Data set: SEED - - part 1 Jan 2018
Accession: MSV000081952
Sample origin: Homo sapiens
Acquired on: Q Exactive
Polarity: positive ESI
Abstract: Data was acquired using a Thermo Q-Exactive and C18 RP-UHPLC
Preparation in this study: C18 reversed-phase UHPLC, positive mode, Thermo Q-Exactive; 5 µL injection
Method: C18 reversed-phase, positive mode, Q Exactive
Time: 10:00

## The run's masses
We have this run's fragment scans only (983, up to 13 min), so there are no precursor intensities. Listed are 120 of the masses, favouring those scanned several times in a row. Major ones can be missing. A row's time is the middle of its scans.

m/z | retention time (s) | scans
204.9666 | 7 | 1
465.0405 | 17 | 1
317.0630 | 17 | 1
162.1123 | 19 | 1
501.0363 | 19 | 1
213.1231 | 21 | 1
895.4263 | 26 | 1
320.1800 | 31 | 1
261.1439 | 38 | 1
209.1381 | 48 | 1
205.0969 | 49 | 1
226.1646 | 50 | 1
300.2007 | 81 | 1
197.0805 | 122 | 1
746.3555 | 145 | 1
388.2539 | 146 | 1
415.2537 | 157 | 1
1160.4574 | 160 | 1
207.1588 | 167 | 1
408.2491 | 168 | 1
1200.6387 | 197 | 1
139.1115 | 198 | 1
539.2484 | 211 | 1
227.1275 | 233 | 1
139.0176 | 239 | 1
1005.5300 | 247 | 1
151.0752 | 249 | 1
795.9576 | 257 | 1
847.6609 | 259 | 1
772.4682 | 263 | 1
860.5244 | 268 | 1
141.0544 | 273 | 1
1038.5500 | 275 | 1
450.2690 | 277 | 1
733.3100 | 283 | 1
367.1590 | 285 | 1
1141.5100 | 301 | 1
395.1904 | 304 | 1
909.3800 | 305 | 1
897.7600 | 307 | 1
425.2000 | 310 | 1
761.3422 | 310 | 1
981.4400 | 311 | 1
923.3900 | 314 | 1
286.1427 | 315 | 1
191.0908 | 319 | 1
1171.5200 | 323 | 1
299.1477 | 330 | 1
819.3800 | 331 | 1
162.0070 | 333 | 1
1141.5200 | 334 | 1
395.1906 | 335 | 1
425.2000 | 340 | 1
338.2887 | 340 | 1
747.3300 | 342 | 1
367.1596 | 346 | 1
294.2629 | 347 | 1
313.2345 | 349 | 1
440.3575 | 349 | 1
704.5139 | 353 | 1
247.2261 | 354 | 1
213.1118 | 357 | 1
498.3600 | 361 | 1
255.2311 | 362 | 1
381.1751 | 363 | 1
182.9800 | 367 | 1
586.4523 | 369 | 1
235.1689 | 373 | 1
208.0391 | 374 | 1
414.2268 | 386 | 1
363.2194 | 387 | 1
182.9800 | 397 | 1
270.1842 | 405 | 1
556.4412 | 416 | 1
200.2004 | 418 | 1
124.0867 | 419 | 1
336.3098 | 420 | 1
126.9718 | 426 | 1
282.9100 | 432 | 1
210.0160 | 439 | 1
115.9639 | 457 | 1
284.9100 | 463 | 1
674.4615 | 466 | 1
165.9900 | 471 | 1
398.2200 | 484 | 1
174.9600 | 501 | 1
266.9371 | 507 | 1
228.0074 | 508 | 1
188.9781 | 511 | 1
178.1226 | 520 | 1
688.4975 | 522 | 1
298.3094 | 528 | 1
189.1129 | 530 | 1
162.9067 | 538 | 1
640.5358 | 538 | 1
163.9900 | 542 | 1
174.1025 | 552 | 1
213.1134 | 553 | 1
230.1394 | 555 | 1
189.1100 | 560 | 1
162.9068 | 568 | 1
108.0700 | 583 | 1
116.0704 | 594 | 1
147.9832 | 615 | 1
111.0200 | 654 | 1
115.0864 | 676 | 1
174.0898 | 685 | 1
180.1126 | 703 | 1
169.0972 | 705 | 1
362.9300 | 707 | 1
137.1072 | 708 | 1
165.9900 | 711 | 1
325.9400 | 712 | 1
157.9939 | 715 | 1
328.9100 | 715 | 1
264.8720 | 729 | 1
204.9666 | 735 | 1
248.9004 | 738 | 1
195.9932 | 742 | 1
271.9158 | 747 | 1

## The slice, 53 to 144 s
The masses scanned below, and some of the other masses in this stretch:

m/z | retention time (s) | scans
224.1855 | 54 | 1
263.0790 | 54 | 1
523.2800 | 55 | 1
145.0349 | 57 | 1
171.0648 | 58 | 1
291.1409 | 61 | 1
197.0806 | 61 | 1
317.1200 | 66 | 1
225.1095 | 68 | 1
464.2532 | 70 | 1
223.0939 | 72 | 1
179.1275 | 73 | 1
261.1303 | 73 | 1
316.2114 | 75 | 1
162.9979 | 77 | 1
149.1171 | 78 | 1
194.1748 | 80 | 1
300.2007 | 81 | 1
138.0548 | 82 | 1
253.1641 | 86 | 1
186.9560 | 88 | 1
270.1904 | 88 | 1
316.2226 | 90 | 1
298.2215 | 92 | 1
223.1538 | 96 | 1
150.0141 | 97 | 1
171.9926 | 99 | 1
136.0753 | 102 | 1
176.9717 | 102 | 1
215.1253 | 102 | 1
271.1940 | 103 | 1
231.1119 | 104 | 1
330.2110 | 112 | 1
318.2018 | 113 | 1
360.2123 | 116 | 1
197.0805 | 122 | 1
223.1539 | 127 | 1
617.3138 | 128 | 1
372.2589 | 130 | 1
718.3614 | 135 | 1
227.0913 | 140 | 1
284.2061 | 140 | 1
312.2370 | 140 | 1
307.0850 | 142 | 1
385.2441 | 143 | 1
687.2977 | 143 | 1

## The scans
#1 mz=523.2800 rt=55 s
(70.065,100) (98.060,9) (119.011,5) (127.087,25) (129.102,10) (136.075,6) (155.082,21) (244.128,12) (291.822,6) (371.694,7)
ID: Small ions: 155.082 C7H11N2O2+, 129.102 C6H13N2O+, 127.087 C6H11N2O+, 98.060 C5H8NO+, 70.065 C4H8N+.

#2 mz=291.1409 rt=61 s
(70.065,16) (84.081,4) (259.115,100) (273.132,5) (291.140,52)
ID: Losses from the precursor: CH4O to 259.115. Small ions: 70.065 C4H8N+.

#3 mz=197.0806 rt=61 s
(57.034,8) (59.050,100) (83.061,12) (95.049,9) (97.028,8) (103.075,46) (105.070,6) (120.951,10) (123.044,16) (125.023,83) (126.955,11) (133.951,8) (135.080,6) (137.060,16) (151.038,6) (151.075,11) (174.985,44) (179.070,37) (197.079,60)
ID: Best ion formula, uncertain: C10H13O4+.
Peaks: 57.034 C3H5O+ | 59.050 C3H7O+ | 95.049 C6H7O+ | 97.028 C5H5O2+ | 105.070 C8H9+ loss of C2H4O4 | 123.044 C7H7O2+ loss of C3H6O2 | 125.023 C6H5O3+ loss of C4H8O | 135.080 C9H11O+ loss of CH2O3 | 137.060 C8H9O2+ loss of C2H4O2 | 151.038 C8H7O3+ loss of C2H6O | 151.075 C9H11O2+ loss of CH2O2 | 179.070 C10H11O3+ loss of H2O | 197.079 C10H13O4+ precursor

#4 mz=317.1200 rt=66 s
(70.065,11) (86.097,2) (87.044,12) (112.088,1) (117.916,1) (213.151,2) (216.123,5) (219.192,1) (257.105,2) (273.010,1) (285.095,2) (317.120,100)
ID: Small ions: 87.044 C4H7O2+, 86.097 C5H12N+, 70.065 C4H8N+.

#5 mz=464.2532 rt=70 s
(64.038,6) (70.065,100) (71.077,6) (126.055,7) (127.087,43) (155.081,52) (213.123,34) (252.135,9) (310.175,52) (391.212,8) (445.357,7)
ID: Formula candidates: C27H34N3O4+ 0.62. The first would be C27H33N3O4 as [M+H]+. Under C27H34N3O4+: fragment formulas: 310.175 C15H24N3O4+, 252.135 C12H18N3O3+, 213.123 C10H17N2O3+, 155.081 C7H11N2O2+, 127.087 C6H11N2O+, 126.055 C6H8NO2+, 70.065 C4H8N+.

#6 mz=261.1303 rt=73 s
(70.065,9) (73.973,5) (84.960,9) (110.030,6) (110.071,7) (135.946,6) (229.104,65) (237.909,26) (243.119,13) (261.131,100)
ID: Losses from the precursor: H2O to 243.119, CH4O to 229.104. Small ions: 110.071 C5H8N3+.

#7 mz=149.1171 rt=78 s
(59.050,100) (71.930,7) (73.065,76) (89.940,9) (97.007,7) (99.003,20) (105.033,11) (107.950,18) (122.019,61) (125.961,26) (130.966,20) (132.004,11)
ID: Ion C7H17O3+, likely [M+H]+ of C7H16O3; structure open.
Peaks: 59.050 C3H7O+ loss of C4H10O2 | 73.065 C4H9O+ loss of C3H8O2

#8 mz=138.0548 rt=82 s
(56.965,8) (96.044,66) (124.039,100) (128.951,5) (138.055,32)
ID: Ion formula C7H8NO2+; adduct and structure open.
Peaks: 96.044 C5H6NO+ loss of C2H2O | 124.039 C6H6NO2+ loss of CH2 | 138.055 C7H8NO2+ precursor

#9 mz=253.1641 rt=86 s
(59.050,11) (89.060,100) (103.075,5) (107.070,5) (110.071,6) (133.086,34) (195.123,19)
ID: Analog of Tetraethyleneglycol monobutyl ether (CCCCOCCOCCOCCOCCO); mass difference +1.9793, +O -CH2. Ion C11H25O6+, neutral C11H24O6. The formula is firmer than the structure.
Peaks: 59.050 C3H7O+ | 89.060 C4H9O2+ | 103.075 C5H11O2+ | 107.070 C4H11O3+ | 133.086 C6H13O3+ | 195.123 C8H19O5+ loss of C3H6O

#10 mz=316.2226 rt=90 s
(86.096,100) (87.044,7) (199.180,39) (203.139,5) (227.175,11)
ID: Ion C15H30N3O4+, likely [M+H]+ of C15H29N3O4; structure open.
Peaks: 86.096 C5H12N+ | 87.044 C4H7O2+ | 199.180 C11H23N2O+ | 203.139 C9H19N2O3+ | 227.175 C12H23N2O2+ loss of C3H7NO2
Ranked candidates for C15H29N3O4 [M+H]+: Ile-Ile-Ala, CCC(C)C(N)C(=O)NC(C(=O)NC(C)C(=O)O)C(C)CC: 9% | Leu-Leu-Ala, CC(C)CC(N)C(=O)NC(CC(C)C)C(=O)NC(C)C(=O)O: 6% | Ile-Leu-Ala, CCC(C)C(N)C(=O)NC(CC(C)C)C(=O)NC(C)C(=O)O: 6% | Leu-Ile-Ala, CCC(C)C(NC(=O)C(N)CC(C)C)C(=O)NC(C)C(=O)O: 5% | other: 74%

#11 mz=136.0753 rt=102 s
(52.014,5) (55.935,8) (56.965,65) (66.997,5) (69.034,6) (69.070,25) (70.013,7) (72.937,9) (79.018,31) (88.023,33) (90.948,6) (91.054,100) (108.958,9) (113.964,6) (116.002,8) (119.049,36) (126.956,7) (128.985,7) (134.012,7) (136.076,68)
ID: Best ion formula, uncertain: C8H10NO+. May be an in-source fragment.
Peaks: 69.034 C4H5O+ loss of C4H5N | 69.070 C5H9+ loss of C3HNO | 79.018 C5H3O+ loss of C3H7N | 91.054 C7H7+ loss of CH3NO | 119.049 C8H7O+ loss of NH3 | 136.076 C8H10NO+ precursor

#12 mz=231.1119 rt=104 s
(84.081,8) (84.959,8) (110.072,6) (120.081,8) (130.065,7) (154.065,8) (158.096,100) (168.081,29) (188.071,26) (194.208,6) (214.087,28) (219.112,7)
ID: Level 2: Tetrahydroharman-3-carboxylic acid | C13H14N2O2 | [M+H]+ | CC1NC(C(=O)O)Cc2c1[nH]c1ccccc21.
Peaks: 130.065 C9H8N+ indolylmethyl (quinolinium) | 154.065 C11H8N+ loss of C2H7NO2 | 158.096 C11H12N+ loss of C2H3NO2 | 168.081 C12H10N+ loss of CH5NO2 | 188.071 C11H10NO2+ loss of C2H5N | 214.087 C13H12NO2+ loss of NH3

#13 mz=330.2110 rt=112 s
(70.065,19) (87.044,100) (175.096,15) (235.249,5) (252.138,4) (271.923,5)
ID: Small ions: 87.044 C4H7O2+, 70.065 C4H8N+.

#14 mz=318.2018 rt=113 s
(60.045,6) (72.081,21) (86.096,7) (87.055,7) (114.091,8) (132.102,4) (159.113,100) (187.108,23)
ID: Ion C14H28N3O5+, likely [M+H]+ of C14H27N3O5; structure open.
Peaks: 60.045 C2H6NO+ | 72.081 C4H10N+ | 86.096 C5H12N+ | 87.055 C3H7N2O+ | 114.091 C6H12NO+ | 132.102 C6H14NO2+ | 159.113 C7H15N2O2+ | 187.108 C8H15N2O3+
Ranked candidates for C14H27N3O5 [M+H]+: Ser-Val-Leu, CC(C)CC(NC(=O)C(NC(=O)C(N)CO)C(C)C)C(=O)O: 15% | Ser-Val-Ile, CCC(C)C(NC(=O)C(NC(=O)C(N)CO)C(C)C)C(=O)O: 12% | other: 73%

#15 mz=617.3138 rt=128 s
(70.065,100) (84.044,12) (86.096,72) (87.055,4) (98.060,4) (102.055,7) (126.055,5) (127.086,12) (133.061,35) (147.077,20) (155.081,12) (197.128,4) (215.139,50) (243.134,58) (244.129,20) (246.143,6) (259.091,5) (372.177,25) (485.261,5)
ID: Best ion formula, uncertain: C26H45N6O11+.
Peaks: 70.065 C4H8N+ | 84.044 C4H6NO+ | 86.096 C5H12N+ | 87.055 C3H7N2O+ | 98.060 C5H8NO+ | 102.055 C4H8NO2+ | 126.055 C6H8NO2+ | 127.086 C6H11N2O+ | 133.061 C4H9N2O3+ | 147.077 C5H11N2O3+ | 155.081 C7H11N2O2+ | 197.128 C10H17N2O2+ | 215.139 C10H19N2O3+ | 243.134 C11H19N2O4+ | 244.129 C10H18N3O4+ | 259.091 C10H15N2O6+ | 372.177 C16H26N3O7+ | 485.261 C22H37N4O8+

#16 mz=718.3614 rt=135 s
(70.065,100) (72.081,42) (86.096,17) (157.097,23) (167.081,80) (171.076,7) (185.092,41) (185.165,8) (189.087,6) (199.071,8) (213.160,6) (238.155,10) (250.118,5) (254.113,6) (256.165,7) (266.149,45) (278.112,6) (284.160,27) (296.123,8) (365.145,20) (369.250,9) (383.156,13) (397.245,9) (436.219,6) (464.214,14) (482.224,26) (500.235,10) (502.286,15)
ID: Ion C30H52N7O13+, likely [M+H]+ of C30H51N7O13; structure open. Likely class: Polypeptides.
Peaks: 70.065 C4H8N+ | 72.081 C4H10N+ | 86.096 C5H12N+ | 157.097 C7H13N2O2+ | 167.081 C8H11N2O2+ | 171.076 C7H11N2O3+ | 185.092 C8H13N2O3+ | 185.165 C10H21N2O+ | 189.087 C7H13N2O4+ | 199.071 C8H11N2O4+ | 213.160 C11H21N2O2+ | 238.155 C12H20N3O2+ | 250.118 C12H16N3O3+ | 254.113 C11H16N3O4+ | 256.165 C12H22N3O3+ | 266.149 C13H20N3O3+ | 278.112 C13H16N3O4+ | 284.160 C13H22N3O4+ | 296.123 C13H18N3O5+ | 397.245 C19H33N4O5+

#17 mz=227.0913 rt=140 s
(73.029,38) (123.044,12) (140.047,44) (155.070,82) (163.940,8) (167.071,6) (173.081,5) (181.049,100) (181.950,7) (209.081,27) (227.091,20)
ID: Ion C11H15O5+, likely [M+H]+ of C11H14O5; structure open.
Peaks: 73.029 C3H5O2+ | 123.044 C7H7O2+ | 140.047 C7H8O3+• | 155.070 C8H11O3+ loss of C3H4O2 | 167.071 C9H11O3+ loss of C2H4O2 | 173.081 C8H13O4+ loss of C3H2O | 181.049 C9H9O4+ loss of C2H6O | 209.081 C11H13O4+ loss of H2O | 227.091 C11H15O5+ precursor
Ranked candidates for C11H14O5 [M+H]+: COc1cc(C(=O)CCO)cc(OC)c1O: 34% | 3-hydroxy-1-(3-hydroxy-4,5-dimethoxyphenyl)propan-1-one, COc1cc(C(=O)CCO)cc(O)c1OC: 4% | other: 62%

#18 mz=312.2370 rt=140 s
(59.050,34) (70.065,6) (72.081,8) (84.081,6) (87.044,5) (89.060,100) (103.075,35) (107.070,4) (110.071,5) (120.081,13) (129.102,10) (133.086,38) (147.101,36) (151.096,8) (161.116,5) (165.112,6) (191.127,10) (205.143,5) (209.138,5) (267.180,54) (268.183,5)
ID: Best ion formula, uncertain: C14H34NO6+. This spectrum alone may not be enough to confirm it.
Peaks: 59.050 C3H7O+ | 87.044 C4H7O2+ | 89.060 C4H9O2+ | 103.075 C5H11O2+ | 107.070 C4H11O3+ | 133.086 C6H13O3+ | 147.101 C7H15O3+ | 151.096 C6H15O4+ | 161.116 C8H17O3+ | 165.112 C7H17O4+ | 209.138 C9H21O5+ | 267.180 C12H27O6+ loss of C2H7N

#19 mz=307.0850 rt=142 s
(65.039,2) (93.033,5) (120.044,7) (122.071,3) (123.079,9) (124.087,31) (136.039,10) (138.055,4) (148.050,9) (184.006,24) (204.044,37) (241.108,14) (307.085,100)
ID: Likely Cc1cc(C)nc(NS(=O)(=O)c2ccc(NC=O)cc2)n1 (C13H14N4O3S, [M+H]+).
Peaks: 65.039 C5H5+ | 93.033 C6H5O+ | 120.044 C7H6NO+ from *c1ccc(NC=O)cc1 | 122.071 C6H8N3+ from *Nc1nc(C)cc(C)n1 | 123.079 C6H9N3+• | 124.087 C6H10N3+ from *Nc1nc(C)cc(C)n1 | 136.039 C7H6NO2+ | 138.055 C7H8NO2+ | 148.050 C7H6N3O+ | 184.006 C7H6NO3S+ from *S(=O)(=O)c1ccc(NC=O)cc1 | 204.044 C6H10N3O3S+ | 241.108 C13H13N4O+ loss of H2O2S | 307.085 C13H15N4O3S+ precursor
Ranked candidates for C13H14N4O3S [M+H]+: Cc1cc(C)nc(NS(=O)(=O)c2ccc(NC=O)cc2)n1: 73% | other: 27%

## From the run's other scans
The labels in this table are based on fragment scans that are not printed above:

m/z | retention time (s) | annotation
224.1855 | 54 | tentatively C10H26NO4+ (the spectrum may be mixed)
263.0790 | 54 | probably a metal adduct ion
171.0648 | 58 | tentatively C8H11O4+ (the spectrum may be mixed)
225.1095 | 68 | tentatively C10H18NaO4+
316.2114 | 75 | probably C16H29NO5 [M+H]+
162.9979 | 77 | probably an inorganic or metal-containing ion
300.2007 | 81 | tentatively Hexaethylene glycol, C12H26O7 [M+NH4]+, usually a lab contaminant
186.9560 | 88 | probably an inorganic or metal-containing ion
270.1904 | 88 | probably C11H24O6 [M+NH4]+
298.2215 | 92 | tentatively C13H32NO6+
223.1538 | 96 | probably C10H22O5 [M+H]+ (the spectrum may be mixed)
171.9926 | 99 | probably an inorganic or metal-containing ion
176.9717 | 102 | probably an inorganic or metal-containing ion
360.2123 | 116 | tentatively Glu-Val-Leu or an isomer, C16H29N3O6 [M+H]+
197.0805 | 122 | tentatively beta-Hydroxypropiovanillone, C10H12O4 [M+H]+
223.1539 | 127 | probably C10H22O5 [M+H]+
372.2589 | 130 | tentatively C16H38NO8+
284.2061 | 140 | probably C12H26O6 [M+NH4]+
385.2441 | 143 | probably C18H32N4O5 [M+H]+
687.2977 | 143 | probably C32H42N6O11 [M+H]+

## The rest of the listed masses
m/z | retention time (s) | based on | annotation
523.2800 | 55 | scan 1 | no label
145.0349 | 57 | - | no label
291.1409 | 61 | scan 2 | no label
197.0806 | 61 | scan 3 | tentatively C10H13O4+
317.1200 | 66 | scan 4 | no label
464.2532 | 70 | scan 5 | no label
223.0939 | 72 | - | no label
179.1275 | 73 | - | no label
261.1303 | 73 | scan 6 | no label
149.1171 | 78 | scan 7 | probably C7H16O3 [M+H]+
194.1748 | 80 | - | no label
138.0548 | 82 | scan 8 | C7H8NO2+
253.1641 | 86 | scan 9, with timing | probably [M+H]+ of the molecule that gives 270.1904 (C11H24O6)
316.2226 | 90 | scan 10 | probably C15H29N3O4 [M+H]+
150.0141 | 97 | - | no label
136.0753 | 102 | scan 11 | tentatively C8H10NO+
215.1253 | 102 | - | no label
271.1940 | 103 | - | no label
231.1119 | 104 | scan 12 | putatively Tetrahydroharman-3-carboxylic acid, C13H14N2O2 [M+H]+
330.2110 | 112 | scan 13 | no label
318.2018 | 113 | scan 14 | probably C14H27N3O5 [M+H]+
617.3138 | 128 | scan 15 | tentatively C26H45N6O11+
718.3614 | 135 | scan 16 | probably C30H51N7O13 [M+H]+
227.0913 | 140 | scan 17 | probably C11H14O5 [M+H]+
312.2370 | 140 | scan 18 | tentatively C14H34NO6+
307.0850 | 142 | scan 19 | likely Cc1cc(C)nc(NS(=O)(=O)c2ccc(NC=O)cc2)n1, C13H14N4O3S [M+H]+

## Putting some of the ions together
- At 88 s, 2 masses probably come from one molecule, C11H24O6: 270.1904 [M+NH4]+ and 253.1641 [M+H]+.